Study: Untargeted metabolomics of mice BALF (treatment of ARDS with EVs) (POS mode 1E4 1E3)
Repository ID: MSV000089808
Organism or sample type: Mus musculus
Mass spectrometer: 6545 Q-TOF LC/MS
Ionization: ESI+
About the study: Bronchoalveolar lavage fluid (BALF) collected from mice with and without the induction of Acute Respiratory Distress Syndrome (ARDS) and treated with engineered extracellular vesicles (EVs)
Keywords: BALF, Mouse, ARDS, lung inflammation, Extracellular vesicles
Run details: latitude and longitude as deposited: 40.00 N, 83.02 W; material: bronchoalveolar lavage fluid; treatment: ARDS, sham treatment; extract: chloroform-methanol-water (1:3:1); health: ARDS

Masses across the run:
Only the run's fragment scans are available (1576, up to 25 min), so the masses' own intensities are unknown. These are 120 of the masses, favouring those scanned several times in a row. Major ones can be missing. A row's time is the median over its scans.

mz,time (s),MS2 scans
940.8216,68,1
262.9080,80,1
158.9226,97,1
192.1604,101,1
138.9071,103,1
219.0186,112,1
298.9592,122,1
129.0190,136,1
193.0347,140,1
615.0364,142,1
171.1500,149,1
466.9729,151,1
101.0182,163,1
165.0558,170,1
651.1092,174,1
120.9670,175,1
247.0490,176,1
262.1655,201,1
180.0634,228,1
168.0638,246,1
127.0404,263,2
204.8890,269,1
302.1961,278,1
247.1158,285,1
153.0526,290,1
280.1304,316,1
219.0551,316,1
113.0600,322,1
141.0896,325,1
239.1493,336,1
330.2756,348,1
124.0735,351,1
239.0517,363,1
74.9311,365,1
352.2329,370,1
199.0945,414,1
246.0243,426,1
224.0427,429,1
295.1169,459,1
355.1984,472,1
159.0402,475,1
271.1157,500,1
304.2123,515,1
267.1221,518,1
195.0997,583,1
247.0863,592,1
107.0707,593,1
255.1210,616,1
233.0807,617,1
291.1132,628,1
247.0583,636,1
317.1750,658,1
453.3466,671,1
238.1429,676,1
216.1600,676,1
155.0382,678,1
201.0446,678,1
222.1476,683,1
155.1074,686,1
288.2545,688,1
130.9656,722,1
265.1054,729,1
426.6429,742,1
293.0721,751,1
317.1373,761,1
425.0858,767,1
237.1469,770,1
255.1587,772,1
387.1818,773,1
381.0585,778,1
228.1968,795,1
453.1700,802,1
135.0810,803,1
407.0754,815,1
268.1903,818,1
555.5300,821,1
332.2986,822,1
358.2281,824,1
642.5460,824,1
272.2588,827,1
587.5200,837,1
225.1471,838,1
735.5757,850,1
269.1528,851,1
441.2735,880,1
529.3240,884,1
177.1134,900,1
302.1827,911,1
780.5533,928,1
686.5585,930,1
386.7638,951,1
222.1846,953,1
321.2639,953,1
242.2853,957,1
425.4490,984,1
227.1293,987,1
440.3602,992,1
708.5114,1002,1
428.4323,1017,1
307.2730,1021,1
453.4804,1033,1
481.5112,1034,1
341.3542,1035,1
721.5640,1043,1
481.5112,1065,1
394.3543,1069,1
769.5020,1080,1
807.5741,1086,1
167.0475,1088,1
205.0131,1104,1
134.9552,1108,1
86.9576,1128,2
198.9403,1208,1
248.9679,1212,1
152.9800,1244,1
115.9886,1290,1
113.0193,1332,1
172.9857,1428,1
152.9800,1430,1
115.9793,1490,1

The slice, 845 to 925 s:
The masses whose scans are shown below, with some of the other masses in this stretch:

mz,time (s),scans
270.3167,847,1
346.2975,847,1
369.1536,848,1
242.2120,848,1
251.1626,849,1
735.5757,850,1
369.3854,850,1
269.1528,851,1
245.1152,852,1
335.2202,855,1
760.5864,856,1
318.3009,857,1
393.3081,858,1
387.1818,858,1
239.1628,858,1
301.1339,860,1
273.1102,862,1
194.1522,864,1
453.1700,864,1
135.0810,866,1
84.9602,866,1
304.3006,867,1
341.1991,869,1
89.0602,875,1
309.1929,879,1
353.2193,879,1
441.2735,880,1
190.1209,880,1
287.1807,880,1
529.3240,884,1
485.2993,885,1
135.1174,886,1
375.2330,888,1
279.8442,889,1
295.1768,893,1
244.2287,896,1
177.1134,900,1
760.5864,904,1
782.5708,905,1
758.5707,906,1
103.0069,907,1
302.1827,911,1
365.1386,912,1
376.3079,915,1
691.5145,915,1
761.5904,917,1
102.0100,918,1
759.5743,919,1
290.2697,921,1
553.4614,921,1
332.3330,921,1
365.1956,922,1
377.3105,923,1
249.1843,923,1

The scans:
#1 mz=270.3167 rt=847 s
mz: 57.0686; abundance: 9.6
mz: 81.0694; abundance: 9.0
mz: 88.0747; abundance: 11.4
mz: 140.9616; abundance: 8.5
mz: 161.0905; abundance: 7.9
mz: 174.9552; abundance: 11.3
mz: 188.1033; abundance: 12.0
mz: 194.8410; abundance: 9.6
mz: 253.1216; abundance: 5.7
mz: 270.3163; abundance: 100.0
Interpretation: Tentative composition C18H40N+.

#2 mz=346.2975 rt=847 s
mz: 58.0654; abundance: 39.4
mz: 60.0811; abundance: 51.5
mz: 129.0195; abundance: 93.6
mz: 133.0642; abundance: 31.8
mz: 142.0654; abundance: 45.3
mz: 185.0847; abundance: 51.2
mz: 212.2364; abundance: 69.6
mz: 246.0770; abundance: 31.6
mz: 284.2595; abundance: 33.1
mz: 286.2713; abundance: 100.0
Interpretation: Unassigned.

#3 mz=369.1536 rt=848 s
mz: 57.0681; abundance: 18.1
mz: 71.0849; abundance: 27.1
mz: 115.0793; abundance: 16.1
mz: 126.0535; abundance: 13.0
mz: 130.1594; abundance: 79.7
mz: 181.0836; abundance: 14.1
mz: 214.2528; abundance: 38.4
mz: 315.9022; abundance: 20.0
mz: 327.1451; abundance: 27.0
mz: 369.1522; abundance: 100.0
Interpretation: Tentative composition C16H26NaO8+.

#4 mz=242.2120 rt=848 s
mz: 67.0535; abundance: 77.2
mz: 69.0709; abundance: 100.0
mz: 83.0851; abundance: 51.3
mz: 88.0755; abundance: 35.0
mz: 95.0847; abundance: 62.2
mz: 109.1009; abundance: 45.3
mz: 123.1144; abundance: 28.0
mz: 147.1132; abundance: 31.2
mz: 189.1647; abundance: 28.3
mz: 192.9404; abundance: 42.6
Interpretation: Assigned product ions: 95.0847 C7H11+, 83.0851 C6H11+, 69.0709 C5H9+, 67.0535 C5H7+. The ion is C14H28NO2+.

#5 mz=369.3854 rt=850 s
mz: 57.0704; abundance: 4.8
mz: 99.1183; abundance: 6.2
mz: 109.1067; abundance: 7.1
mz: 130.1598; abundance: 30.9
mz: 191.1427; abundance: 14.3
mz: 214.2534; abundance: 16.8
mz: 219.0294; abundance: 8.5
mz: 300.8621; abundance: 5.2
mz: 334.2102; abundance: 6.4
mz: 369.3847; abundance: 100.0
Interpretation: Tentative composition C23H49N2O+.

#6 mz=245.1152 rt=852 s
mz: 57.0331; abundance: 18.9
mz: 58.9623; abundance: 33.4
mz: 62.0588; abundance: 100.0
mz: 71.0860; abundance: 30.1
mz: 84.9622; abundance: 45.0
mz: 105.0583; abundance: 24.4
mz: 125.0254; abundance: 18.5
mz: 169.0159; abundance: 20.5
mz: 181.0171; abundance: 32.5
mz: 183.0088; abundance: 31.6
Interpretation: Unassigned.

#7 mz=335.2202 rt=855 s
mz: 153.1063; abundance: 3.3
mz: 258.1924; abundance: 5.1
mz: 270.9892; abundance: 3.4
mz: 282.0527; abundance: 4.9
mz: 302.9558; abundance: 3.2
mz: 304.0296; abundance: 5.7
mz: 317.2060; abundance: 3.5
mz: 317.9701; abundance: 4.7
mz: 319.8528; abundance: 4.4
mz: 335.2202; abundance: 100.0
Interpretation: Tentative composition C18H32NaO4+. A better scan would help confirm this.

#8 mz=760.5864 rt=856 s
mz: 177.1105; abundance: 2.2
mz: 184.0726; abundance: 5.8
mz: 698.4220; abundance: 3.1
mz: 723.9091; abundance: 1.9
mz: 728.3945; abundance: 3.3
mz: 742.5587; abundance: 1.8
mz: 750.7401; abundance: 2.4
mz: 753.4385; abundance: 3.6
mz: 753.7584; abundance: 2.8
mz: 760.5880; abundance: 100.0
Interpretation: Lipid: PC 34:1 (C42H82NO8P, [M+H]+).

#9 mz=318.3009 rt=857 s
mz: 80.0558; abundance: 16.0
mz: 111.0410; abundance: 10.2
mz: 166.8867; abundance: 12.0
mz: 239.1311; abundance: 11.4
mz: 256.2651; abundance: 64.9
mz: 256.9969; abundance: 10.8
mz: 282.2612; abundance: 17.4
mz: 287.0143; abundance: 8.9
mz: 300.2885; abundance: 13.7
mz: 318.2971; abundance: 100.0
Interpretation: Losses from the precursor: H2O to 300.2885. Formula candidates: C18H40NO3+ 0.28.

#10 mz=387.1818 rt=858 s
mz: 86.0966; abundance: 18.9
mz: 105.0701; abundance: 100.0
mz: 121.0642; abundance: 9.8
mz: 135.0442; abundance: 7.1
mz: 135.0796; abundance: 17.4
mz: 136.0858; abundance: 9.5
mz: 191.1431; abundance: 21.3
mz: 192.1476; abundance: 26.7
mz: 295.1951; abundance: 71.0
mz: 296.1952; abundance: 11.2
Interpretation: No annotation.

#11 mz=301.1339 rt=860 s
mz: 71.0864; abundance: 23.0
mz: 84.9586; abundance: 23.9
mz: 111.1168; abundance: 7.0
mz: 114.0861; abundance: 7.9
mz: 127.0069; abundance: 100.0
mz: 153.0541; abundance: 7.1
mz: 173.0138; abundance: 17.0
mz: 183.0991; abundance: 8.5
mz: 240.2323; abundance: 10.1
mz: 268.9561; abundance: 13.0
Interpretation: Formula candidates: C11H27O5P2+ 0.18.

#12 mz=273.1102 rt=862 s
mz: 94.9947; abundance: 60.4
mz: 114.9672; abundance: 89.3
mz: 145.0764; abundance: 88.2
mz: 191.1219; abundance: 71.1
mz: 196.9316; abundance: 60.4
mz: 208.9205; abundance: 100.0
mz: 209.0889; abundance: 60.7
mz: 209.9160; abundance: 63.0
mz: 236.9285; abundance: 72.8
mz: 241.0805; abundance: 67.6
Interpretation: No annotation.

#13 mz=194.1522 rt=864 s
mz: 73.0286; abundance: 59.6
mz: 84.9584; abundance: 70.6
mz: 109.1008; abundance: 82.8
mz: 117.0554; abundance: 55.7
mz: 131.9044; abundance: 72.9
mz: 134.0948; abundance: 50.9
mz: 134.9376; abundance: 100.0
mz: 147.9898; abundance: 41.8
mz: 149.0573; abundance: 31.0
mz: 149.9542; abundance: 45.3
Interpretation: The ion is C10H21NNaO+. Another ion of the same compound would help confirm this. Some main peaks are unassigned, so the spectrum may be mixed.

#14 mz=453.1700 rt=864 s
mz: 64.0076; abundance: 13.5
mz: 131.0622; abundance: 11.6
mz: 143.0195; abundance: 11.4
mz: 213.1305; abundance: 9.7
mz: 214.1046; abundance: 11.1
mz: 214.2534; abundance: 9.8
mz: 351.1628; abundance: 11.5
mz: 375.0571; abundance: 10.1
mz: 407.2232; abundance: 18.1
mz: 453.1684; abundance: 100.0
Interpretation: Unknown.

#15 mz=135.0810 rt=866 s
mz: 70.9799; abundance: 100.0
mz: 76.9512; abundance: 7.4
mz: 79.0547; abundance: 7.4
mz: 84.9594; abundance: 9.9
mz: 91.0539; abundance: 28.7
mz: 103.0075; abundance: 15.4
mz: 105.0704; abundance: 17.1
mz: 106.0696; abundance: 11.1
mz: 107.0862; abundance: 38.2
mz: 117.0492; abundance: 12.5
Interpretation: Losses from the precursor: CO to 107.0862, CH2O to 105.0704. Ion C9H11O+, likely [M+H]+ of C9H10O; structure open. Some main peaks are unassigned, so the spectrum may be mixed.

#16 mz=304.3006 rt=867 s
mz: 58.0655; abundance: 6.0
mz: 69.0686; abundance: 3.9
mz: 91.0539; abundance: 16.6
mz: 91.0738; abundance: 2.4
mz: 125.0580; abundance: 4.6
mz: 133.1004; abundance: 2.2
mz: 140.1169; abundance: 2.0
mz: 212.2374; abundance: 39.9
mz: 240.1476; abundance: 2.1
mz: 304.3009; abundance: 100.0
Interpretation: The ion is C21H38N+. A better scan would help confirm this.

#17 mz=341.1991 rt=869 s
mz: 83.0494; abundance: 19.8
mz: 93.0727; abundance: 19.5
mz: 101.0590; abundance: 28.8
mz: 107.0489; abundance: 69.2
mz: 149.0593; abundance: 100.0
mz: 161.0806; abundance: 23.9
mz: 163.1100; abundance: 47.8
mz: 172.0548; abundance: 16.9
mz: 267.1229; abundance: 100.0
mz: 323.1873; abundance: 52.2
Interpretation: Ion C18H29O6+, likely [M+H]+ of C18H28O6; structure open. Class: Benzene and substituted derivatives.
Candidates for C18H28O6 [M+H]+, with the chance of each: CC(C)(C)c1cc(CCC(=O)OCC(CO)(CO)CO)ccc1O (in silico), p=0.21; something else, p=0.79

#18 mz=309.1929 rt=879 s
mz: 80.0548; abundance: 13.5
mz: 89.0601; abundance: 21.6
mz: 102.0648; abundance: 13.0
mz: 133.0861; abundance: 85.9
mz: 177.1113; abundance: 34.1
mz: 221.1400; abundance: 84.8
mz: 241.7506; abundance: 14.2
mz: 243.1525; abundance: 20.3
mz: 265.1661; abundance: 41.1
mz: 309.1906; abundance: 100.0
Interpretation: Formula candidates: C15H25N4O3+ 0.61. The first would be C15H24N4O3 as [M+H]+.

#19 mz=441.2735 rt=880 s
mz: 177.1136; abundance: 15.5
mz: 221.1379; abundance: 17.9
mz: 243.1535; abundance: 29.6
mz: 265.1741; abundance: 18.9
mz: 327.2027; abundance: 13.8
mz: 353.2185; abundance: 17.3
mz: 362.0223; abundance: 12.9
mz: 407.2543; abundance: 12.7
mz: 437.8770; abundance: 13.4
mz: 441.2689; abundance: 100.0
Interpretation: The ion at 221.1379 would be the monomer if this is a proton-bound dimer.

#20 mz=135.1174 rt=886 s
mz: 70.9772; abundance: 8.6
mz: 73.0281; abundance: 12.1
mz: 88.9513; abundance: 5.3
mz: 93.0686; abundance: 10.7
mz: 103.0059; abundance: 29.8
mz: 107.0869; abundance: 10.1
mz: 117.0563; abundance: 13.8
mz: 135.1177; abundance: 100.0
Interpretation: Tentative composition C10H15+.

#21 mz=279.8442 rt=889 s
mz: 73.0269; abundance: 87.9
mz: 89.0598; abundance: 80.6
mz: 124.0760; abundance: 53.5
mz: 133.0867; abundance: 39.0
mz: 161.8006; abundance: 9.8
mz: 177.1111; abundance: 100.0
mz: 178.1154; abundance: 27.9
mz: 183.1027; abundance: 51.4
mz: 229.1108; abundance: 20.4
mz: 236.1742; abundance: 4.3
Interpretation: Unassigned.

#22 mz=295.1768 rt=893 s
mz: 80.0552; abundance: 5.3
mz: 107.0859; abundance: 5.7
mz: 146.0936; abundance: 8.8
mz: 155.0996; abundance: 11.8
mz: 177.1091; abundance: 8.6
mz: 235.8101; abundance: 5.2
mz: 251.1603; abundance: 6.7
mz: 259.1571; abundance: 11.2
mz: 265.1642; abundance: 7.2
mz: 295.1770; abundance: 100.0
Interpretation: Losses from the precursor: CH2O to 265.1642.

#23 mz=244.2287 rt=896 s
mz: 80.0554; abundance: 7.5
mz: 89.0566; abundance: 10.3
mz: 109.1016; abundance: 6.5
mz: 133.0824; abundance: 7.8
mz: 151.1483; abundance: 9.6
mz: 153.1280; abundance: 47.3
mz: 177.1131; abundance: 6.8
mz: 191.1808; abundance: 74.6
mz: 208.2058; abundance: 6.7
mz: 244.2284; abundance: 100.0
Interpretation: Tentative composition C14H30NO2+. Another ion of the same compound would help confirm this.

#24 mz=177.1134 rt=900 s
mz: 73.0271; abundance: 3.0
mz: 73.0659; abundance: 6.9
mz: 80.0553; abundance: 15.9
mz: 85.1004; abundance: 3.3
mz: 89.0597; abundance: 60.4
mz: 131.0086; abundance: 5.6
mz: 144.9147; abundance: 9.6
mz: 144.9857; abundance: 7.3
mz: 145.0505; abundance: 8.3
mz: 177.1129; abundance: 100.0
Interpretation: Assigned product ions: 89.0597 C4H9O2+, 85.1004 C6H13+. The ion is C8H17O4+.

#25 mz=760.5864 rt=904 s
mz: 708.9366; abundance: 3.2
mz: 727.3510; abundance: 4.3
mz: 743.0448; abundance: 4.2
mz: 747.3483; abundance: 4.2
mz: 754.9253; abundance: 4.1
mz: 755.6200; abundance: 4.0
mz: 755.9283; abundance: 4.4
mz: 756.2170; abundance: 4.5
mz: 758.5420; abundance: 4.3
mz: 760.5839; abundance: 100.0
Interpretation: Tentative composition C42H83NO8P+.

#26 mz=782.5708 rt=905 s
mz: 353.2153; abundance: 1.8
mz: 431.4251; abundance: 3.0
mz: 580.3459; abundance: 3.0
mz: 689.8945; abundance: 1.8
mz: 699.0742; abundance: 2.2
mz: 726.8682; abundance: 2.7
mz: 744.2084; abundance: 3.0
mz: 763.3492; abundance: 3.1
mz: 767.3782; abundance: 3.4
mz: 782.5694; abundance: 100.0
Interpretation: The ion is C42H82NNaO8P+. A better scan would help confirm this.

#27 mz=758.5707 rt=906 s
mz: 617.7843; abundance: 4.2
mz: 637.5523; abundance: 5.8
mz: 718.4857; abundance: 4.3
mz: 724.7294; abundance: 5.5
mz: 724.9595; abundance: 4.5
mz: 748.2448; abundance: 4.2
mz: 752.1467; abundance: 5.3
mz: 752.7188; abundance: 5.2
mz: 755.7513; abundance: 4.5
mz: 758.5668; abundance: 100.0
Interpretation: Tentative composition C42H81NO8P+.

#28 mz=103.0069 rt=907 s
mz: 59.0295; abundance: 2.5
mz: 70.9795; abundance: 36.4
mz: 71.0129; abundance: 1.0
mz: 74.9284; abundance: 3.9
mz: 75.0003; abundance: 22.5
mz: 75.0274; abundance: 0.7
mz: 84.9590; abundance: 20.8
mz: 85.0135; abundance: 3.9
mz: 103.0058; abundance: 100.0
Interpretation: Reads as inorganic or metal-containing ion.

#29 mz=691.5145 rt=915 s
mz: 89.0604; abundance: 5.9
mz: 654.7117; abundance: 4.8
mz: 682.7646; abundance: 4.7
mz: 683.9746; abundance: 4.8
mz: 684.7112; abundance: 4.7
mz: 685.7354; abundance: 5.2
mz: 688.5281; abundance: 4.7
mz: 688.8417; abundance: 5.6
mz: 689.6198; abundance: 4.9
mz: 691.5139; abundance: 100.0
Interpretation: Reads as inorganic or metal-containing ion.

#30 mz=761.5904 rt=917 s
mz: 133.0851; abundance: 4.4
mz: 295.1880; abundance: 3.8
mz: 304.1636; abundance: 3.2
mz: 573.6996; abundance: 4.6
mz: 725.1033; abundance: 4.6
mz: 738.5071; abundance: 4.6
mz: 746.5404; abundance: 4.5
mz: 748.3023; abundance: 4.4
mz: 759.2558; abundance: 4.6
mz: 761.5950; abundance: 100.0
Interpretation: Tentative composition C42H83NO8P+. The selected precursor is its M+1 isotope peak.

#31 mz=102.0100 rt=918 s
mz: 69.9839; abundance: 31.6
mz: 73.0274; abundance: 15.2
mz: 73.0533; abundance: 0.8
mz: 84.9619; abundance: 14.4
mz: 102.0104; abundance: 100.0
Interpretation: Reads as inorganic or metal-containing ion.

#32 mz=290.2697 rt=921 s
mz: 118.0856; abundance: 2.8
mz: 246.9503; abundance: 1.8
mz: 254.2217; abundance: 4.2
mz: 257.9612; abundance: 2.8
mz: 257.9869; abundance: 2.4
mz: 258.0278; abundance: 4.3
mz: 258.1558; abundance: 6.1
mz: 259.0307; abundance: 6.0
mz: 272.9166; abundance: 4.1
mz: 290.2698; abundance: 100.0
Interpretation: Tentative composition C16H36NO3+. A better scan would help confirm this.

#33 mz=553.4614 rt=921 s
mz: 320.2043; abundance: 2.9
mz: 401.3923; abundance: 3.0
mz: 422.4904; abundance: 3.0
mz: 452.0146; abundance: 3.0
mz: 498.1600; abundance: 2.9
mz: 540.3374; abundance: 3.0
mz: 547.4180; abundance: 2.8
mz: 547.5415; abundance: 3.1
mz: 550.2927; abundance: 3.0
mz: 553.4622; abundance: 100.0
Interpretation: Tentative composition C35H62NaO3+. Another ion of the same compound would help confirm this.

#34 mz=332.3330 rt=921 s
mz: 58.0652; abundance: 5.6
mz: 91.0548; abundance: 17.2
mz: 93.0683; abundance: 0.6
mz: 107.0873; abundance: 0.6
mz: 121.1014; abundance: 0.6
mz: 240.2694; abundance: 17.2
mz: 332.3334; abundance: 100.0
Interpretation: Likely Benzyl-dimethyl-tetradecylammonium, CCCCCCCCCCCCCC[N+](C)(C)Cc1ccccc1 or a close isomer (C23H42N, [M]+).

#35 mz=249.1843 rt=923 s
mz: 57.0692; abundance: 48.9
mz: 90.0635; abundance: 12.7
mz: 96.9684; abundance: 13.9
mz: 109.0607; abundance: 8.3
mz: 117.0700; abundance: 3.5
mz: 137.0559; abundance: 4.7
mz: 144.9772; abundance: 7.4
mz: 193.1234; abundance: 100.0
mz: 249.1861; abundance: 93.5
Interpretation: [M+H]+ of C16H24O2, probably 3',5'-Bis(tert-butyl)-4'-hydroxyacetophenone, CC(=O)c1cc(C(C)(C)C)c(O)c(C(C)(C)C)c1.
Candidates for C16H24O2 [M+H]+, with the chance of each: 3',5'-Bis(tert-butyl)-4'-hydroxyacetophenone, CC(=O)c1cc(C(C)(C)C)c(O)c(C(C)(C)C)c1, p=0.74; 1-(3,5-ditert-butyl-2-hydroxyphenyl)ethanone, CC(=O)c1cc(C(C)(C)C)cc(C(C)(C)C)c1O, p=0.03; 7-tert-butyl-2,2,8-trimethyl-3,4-dihydrochromen-6-ol, Cc1c2c(cc(O)c1C(C)(C)C)CCC(C)(C)O2, p=0.03; something else, p=0.20

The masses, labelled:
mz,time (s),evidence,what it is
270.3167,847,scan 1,tentatively C18H40N+
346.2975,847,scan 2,unlabelled
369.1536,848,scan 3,tentatively C16H26NaO8+
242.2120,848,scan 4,C14H28NO2+
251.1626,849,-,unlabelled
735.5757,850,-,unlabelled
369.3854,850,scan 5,tentatively C23H49N2O+
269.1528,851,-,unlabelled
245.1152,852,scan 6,unlabelled
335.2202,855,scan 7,tentatively C18H32NaO4+
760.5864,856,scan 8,"PC 34:1, C42H82NO8P [M+H]+"
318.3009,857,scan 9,unlabelled
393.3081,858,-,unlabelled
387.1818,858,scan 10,unlabelled
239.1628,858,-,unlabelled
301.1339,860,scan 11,unlabelled
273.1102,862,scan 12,unlabelled
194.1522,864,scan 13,probably C10H21NNaO+ (the spectrum may be mixed)
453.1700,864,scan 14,unlabelled
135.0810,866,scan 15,probably C9H10O [M+H]+ (the spectrum may be mixed)
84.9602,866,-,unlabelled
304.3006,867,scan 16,probably C21H38N+
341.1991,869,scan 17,probably C18H28O6 [M+H]+
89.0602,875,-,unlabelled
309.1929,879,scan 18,unlabelled
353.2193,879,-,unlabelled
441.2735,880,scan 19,unlabelled
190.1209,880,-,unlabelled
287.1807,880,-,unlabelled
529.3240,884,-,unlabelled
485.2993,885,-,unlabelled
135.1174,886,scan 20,tentatively C10H15+
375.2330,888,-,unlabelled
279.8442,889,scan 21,unlabelled
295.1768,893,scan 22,unlabelled
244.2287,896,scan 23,tentatively C14H30NO2+
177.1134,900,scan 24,C8H17O4+
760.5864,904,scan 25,tentatively C42H83NO8P+
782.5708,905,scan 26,probably C42H82NNaO8P+
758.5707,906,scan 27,tentatively C42H81NO8P+
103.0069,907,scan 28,probably an inorganic or metal-containing ion
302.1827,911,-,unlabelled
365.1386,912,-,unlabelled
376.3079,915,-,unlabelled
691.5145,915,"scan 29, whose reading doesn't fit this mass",unlabelled
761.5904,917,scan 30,perhaps an isotope peak of C42H83NO8P+
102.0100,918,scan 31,probably an inorganic or metal-containing ion
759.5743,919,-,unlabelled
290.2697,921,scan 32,tentatively C16H36NO3+
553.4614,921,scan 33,tentatively C35H62NaO3+
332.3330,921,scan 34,"likely Benzyl-dimethyl-tetradecylammonium or an isomer, C23H42N [M]+, usually a lab contaminant"
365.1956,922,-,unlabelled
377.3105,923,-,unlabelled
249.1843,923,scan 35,"likely 3',5'-Bis(tert-butyl)-4'-hydroxyacetophenone, C16H24O2 [M+H]+, usually a lab contaminant"